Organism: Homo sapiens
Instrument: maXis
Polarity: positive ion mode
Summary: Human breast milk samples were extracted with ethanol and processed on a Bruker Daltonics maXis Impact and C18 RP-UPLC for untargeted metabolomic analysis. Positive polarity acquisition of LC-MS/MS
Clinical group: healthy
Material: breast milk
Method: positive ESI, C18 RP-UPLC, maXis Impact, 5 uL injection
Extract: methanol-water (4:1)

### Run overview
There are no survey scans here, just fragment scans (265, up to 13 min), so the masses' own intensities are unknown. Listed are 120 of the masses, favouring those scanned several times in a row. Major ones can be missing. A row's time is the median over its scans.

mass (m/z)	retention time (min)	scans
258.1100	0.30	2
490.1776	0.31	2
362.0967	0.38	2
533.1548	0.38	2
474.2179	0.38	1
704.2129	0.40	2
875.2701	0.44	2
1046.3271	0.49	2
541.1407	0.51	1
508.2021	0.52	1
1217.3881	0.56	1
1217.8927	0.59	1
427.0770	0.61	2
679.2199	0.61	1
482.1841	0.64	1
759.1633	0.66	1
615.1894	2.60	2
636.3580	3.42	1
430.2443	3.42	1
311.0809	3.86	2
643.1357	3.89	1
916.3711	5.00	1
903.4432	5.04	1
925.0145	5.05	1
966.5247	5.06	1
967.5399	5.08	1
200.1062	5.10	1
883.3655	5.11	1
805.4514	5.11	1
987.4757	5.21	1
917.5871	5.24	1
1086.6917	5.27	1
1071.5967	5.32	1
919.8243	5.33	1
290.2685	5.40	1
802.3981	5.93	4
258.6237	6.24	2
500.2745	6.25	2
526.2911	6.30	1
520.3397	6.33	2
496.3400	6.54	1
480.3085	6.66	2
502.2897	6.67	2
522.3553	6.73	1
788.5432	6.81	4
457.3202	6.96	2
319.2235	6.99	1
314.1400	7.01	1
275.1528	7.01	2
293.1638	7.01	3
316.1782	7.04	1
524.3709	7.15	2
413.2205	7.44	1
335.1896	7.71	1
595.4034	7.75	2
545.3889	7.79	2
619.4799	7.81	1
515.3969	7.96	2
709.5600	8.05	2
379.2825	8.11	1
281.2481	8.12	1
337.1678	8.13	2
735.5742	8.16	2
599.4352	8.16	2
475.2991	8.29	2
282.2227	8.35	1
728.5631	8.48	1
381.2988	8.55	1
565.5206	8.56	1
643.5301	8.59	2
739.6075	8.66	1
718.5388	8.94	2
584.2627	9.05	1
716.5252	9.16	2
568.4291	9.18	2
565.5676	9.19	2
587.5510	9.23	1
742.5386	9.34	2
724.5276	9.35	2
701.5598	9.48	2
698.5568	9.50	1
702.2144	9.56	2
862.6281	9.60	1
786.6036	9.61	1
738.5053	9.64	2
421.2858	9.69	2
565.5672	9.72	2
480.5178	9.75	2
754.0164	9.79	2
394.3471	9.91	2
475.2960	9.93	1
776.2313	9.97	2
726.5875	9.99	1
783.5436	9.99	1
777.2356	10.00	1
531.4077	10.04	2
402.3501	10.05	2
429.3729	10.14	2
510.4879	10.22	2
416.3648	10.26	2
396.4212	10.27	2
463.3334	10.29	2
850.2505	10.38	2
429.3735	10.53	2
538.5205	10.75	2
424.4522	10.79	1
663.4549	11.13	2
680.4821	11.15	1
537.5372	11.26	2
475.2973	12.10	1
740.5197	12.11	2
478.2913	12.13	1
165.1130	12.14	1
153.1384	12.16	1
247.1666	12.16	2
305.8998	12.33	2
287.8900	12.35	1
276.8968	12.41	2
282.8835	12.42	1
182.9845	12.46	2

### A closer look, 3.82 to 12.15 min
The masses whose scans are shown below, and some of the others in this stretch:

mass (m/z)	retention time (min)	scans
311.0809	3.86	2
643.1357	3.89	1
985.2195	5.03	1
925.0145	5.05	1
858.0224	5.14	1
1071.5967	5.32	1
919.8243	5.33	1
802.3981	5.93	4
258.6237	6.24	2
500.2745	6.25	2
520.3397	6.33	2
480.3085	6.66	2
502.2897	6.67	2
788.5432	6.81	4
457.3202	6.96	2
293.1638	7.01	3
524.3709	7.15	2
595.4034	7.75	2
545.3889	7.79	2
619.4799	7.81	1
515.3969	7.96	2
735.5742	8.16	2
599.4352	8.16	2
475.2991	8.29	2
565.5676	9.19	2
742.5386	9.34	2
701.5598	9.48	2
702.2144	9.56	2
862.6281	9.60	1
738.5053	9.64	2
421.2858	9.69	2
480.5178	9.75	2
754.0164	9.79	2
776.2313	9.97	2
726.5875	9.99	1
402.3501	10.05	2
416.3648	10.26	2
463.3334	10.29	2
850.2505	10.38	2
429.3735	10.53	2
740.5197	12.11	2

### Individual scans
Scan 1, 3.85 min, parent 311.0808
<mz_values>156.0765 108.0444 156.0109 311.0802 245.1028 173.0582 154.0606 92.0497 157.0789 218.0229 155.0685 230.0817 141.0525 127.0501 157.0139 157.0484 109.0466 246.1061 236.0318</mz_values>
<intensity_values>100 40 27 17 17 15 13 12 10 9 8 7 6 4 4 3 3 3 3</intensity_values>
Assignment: Likely Sulfadimethoxine, COc1cc(NS(=O)(=O)c2ccc(N)cc2)nc(OC)n1 (C12H14N4O4S, [M+H]+). (p = 0.78). Class: Benzene and substituted derivatives.
Structure candidates for C12H14N4O4S [M+H]+, most likely first:
  0.78 Sulfadimethoxine, COc1cc(NS(=O)(=O)c2ccc(N)cc2)nc(OC)n1
  0.09 sulphamoprine, COc1cc(OC)nc(NS(=O)(=O)c2ccc(N)cc2)n1
  0.05 Sulfadoxine, COc1ncnc(NS(=O)(=O)c2ccc(N)cc2)c1OC
  0.08 other
Peak assignments:
  92.0497 C6H6N+
  108.0444 C6H6NO+
  127.0501 C5H7N2O2+
  154.0606 C6H8N3O2+
  156.0109 C6H6NO2S+
  156.0765 C6H10N3O2+
  173.0582 C9H7N3O+•
  218.0229 C6H8N3O4S+ (C6H7N lost)
  245.1028 C12H13N4O2+ (H2O2S lost)
  311.0802 C12H15N4O4S+ precursor

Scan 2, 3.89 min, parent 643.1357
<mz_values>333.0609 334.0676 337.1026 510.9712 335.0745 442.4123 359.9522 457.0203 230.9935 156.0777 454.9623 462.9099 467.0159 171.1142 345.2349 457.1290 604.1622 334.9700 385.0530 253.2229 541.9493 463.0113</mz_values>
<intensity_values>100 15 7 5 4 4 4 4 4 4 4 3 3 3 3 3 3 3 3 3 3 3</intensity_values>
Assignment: Appears at about the same time as scan 1, and together they fit one molecule, C12H14N4O4S, as [M+H]+ there and [2M+Na]+ here. So this ion is probably C24H28N8NaO8S2+.

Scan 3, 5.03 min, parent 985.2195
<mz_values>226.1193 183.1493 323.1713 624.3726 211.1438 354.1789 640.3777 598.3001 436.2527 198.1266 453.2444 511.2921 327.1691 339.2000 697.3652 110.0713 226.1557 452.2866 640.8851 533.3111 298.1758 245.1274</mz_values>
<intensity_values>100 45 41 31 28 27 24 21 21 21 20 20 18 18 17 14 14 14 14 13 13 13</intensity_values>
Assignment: Small ions: 110.0713 C5H8N3+.

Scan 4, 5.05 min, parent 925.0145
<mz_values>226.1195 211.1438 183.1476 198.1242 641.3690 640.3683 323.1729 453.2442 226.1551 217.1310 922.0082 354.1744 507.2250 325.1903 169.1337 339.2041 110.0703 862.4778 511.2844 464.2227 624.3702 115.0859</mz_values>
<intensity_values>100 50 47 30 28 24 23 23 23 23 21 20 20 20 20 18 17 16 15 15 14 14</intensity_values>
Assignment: Small ions: 169.1337 C9H17N2O+, 115.0859 C5H11N2O+.

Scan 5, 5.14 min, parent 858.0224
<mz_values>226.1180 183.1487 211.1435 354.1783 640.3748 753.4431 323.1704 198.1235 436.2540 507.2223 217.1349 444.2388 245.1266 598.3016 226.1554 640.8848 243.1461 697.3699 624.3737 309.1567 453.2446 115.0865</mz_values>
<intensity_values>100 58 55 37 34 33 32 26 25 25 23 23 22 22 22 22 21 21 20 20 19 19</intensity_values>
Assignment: Small ions: 115.0865 C5H11N2O+.

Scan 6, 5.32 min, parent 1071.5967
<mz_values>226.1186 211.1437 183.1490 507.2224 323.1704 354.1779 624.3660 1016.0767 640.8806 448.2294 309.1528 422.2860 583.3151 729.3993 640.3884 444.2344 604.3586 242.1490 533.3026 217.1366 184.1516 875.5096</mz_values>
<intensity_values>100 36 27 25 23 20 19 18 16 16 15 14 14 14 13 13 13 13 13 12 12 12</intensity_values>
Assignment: Unassigned.

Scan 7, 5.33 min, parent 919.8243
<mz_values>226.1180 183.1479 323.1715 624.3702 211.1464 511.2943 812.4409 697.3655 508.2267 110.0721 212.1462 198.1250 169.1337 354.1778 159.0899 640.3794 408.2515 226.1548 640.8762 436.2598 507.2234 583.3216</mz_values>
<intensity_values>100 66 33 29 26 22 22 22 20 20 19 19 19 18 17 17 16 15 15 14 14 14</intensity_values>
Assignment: Small ions: 169.1337 C9H17N2O+.

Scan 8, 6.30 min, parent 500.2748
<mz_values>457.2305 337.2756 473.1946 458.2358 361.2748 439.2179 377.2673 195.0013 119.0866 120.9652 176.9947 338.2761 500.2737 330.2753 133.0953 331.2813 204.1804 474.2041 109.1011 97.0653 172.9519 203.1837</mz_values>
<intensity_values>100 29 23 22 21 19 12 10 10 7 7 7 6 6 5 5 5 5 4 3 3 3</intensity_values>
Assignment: Likely formula C23H44NO7P ([M+Na]+, ion C23H44NNaO7P+). (p = 0.95). Class: Glycerophospholipids.
Peak assignments:
  330.2753 C20H37NNaO+
  377.2673 C21H38NaO4+
  457.2305 C21H39NaO7P+ (C2H5N lost)
  500.2737 C23H44NNaO7P+ precursor

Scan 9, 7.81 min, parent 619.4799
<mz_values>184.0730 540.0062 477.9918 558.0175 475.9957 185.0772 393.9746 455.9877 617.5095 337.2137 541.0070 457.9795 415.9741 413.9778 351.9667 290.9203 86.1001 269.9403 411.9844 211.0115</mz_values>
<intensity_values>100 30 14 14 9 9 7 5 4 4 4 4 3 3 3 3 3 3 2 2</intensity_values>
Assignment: Fragments are those of a sphingomyelin. Mass fits SM 28:1;O2, C33H67N2O6P, as [M+H]+.
Peak assignments:
  184.0730 C5H15NO4P+

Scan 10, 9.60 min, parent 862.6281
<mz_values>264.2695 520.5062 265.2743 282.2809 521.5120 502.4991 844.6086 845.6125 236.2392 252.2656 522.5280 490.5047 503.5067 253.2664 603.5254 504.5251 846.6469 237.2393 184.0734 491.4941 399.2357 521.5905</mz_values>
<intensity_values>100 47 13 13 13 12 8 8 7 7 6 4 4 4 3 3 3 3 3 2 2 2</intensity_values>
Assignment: [M+H]+ of Hex2Cer 18:1;O2/16:0, C46H87NO13; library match, given at the level the spectrum supports. Double-bond positions are not determined. Compound class: dihexosylceramide.
Peak assignments:
  264.2695 C18H34N+
  502.4991 C34H64NO+

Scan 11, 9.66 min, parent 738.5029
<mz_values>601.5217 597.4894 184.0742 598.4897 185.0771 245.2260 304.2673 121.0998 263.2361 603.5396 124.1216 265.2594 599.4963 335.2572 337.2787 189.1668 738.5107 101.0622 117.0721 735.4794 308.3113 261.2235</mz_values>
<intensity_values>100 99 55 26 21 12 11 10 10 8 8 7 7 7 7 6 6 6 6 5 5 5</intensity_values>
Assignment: The ion is C41H73NO8P+. (p = 0.98). Class: Glycerophospholipids.
Peak assignments:
  184.0742 C5H15NO4P+
  245.2260 C18H29+
  263.2361 C18H31O+
  335.2572 C21H35O3+
  597.4894 C39H65O4+
  601.5217 C39H69O4+
  738.5107 C41H73NO8P+ precursor

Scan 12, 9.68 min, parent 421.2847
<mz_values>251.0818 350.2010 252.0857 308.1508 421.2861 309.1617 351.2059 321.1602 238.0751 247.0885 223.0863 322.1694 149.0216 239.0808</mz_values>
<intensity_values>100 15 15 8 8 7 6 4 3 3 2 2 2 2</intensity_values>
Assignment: Likely formula C27H36N2O2 ([M+H]+, ion C27H37N2O2+). (p = 0.98). Class: Anthracenes.
Structure candidates for C27H36N2O2 [M+H]+, most likely first:
  0.10 1-(2-ethylhexylamino)-4-(pentylamino)anthracene-9,10-dione, CCCCCNc1ccc(NCC(CC)CCCC)c2c1C(=O)c1ccccc1C2=O
  0.09 CCCCCCCCNc1ccc(NCCCCC)c2c1C(=O)c1ccccc1C2=O (in silico)
  0.09 CCCCC(CC)CNc1ccc(NCCC(C)C)c2c1C(=O)c1ccccc1C2=O
  0.72 other
Peak assignments:
  251.0818 C15H11N2O2+
  321.1602 C20H21N2O2+
  421.2861 C27H37N2O2+ precursor

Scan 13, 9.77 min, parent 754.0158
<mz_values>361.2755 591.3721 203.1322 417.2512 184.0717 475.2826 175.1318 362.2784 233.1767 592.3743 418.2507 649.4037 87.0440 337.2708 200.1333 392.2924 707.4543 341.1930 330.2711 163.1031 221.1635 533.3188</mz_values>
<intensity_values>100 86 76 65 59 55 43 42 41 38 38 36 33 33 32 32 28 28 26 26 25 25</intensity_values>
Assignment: Small ions: 87.0440 C4H7O2+.

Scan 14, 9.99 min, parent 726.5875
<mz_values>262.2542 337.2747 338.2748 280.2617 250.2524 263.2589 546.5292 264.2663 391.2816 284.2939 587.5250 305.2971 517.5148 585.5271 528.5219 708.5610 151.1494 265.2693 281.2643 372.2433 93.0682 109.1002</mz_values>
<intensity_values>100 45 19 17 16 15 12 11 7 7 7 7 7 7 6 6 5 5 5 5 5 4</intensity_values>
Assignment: Likely formula C42H79NO8 ([M+H]+, ion C42H80NO8+). (p = 0.97). Class: Sphingolipids.
Peak assignments:
  109.1002 C8H13+
  250.2524 C17H32N+
  262.2542 C18H32N+
  284.2939 C18H38NO+
  337.2747 C21H37O3+
  587.5250 C35H71O6+

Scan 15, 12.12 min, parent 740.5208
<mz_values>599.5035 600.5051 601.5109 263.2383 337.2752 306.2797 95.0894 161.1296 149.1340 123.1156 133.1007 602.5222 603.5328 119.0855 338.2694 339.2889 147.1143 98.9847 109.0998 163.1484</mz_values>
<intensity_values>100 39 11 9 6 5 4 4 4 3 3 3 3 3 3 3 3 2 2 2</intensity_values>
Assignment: Lipid: PE 36:4 (C41H74NO8P, [M+H]+).
Peak assignments:
  306.2797 C20H36NO+
  337.2752 C21H37O3+
  599.5035 C39H67O4+

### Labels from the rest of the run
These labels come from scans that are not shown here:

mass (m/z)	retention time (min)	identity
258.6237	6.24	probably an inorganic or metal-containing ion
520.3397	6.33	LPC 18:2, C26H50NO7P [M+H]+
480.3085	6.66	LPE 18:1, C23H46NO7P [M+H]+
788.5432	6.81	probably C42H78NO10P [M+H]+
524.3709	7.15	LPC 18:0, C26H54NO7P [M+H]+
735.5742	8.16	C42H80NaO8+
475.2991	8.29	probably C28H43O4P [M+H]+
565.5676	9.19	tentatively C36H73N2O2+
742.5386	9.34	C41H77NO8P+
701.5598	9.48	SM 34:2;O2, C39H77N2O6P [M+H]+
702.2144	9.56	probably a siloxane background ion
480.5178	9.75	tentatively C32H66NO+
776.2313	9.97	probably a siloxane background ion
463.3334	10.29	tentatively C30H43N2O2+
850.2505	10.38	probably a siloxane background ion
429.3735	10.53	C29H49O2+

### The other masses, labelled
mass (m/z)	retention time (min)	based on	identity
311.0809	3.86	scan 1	likely Sulfadimethoxine, C12H14N4O4S [M+H]+, often an added standard
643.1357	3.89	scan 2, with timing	probably [2M+Na]+ of the molecule that gives 311.0809 (likely Sulfadimethoxine), often an added standard
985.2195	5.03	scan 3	no label
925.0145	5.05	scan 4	no label
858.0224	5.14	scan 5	no label
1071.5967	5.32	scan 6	no label
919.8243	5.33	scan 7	no label
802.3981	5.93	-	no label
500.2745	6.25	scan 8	probably C23H44NO7P [M+Na]+
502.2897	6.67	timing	probably [M+Na]+ of the molecule that gives 480.3085 (LPE 18:1)
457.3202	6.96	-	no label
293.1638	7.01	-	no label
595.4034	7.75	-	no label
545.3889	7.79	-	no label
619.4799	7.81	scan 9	SM 28:1;O2, C33H67N2O6P [M+H]+
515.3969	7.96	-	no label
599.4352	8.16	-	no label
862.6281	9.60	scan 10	putatively Hex2Cer 18:1;O2/16:0, C46H87NO13 [M+H]+
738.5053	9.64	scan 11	C41H73NO8P+
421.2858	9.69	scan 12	probably C27H36N2O2 [M+H]+
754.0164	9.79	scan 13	no label
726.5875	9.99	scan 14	probably C42H79NO8 [M+H]+
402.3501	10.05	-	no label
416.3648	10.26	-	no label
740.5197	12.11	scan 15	PE 36:4, C41H74NO8P [M+H]+

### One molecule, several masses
- At 3.86 min, 2 masses probably come from one molecule, likely Sulfadimethoxine (C12H14N4O4S), often an added standard: 311.0809 [M+H]+ and 643.1357 [2M+Na]+.
- At 6.66 min, 2 masses probably come from one molecule, LPE 18:1 (C23H46NO7P): 480.3085 [M+H]+ and 502.2897 [M+Na]+.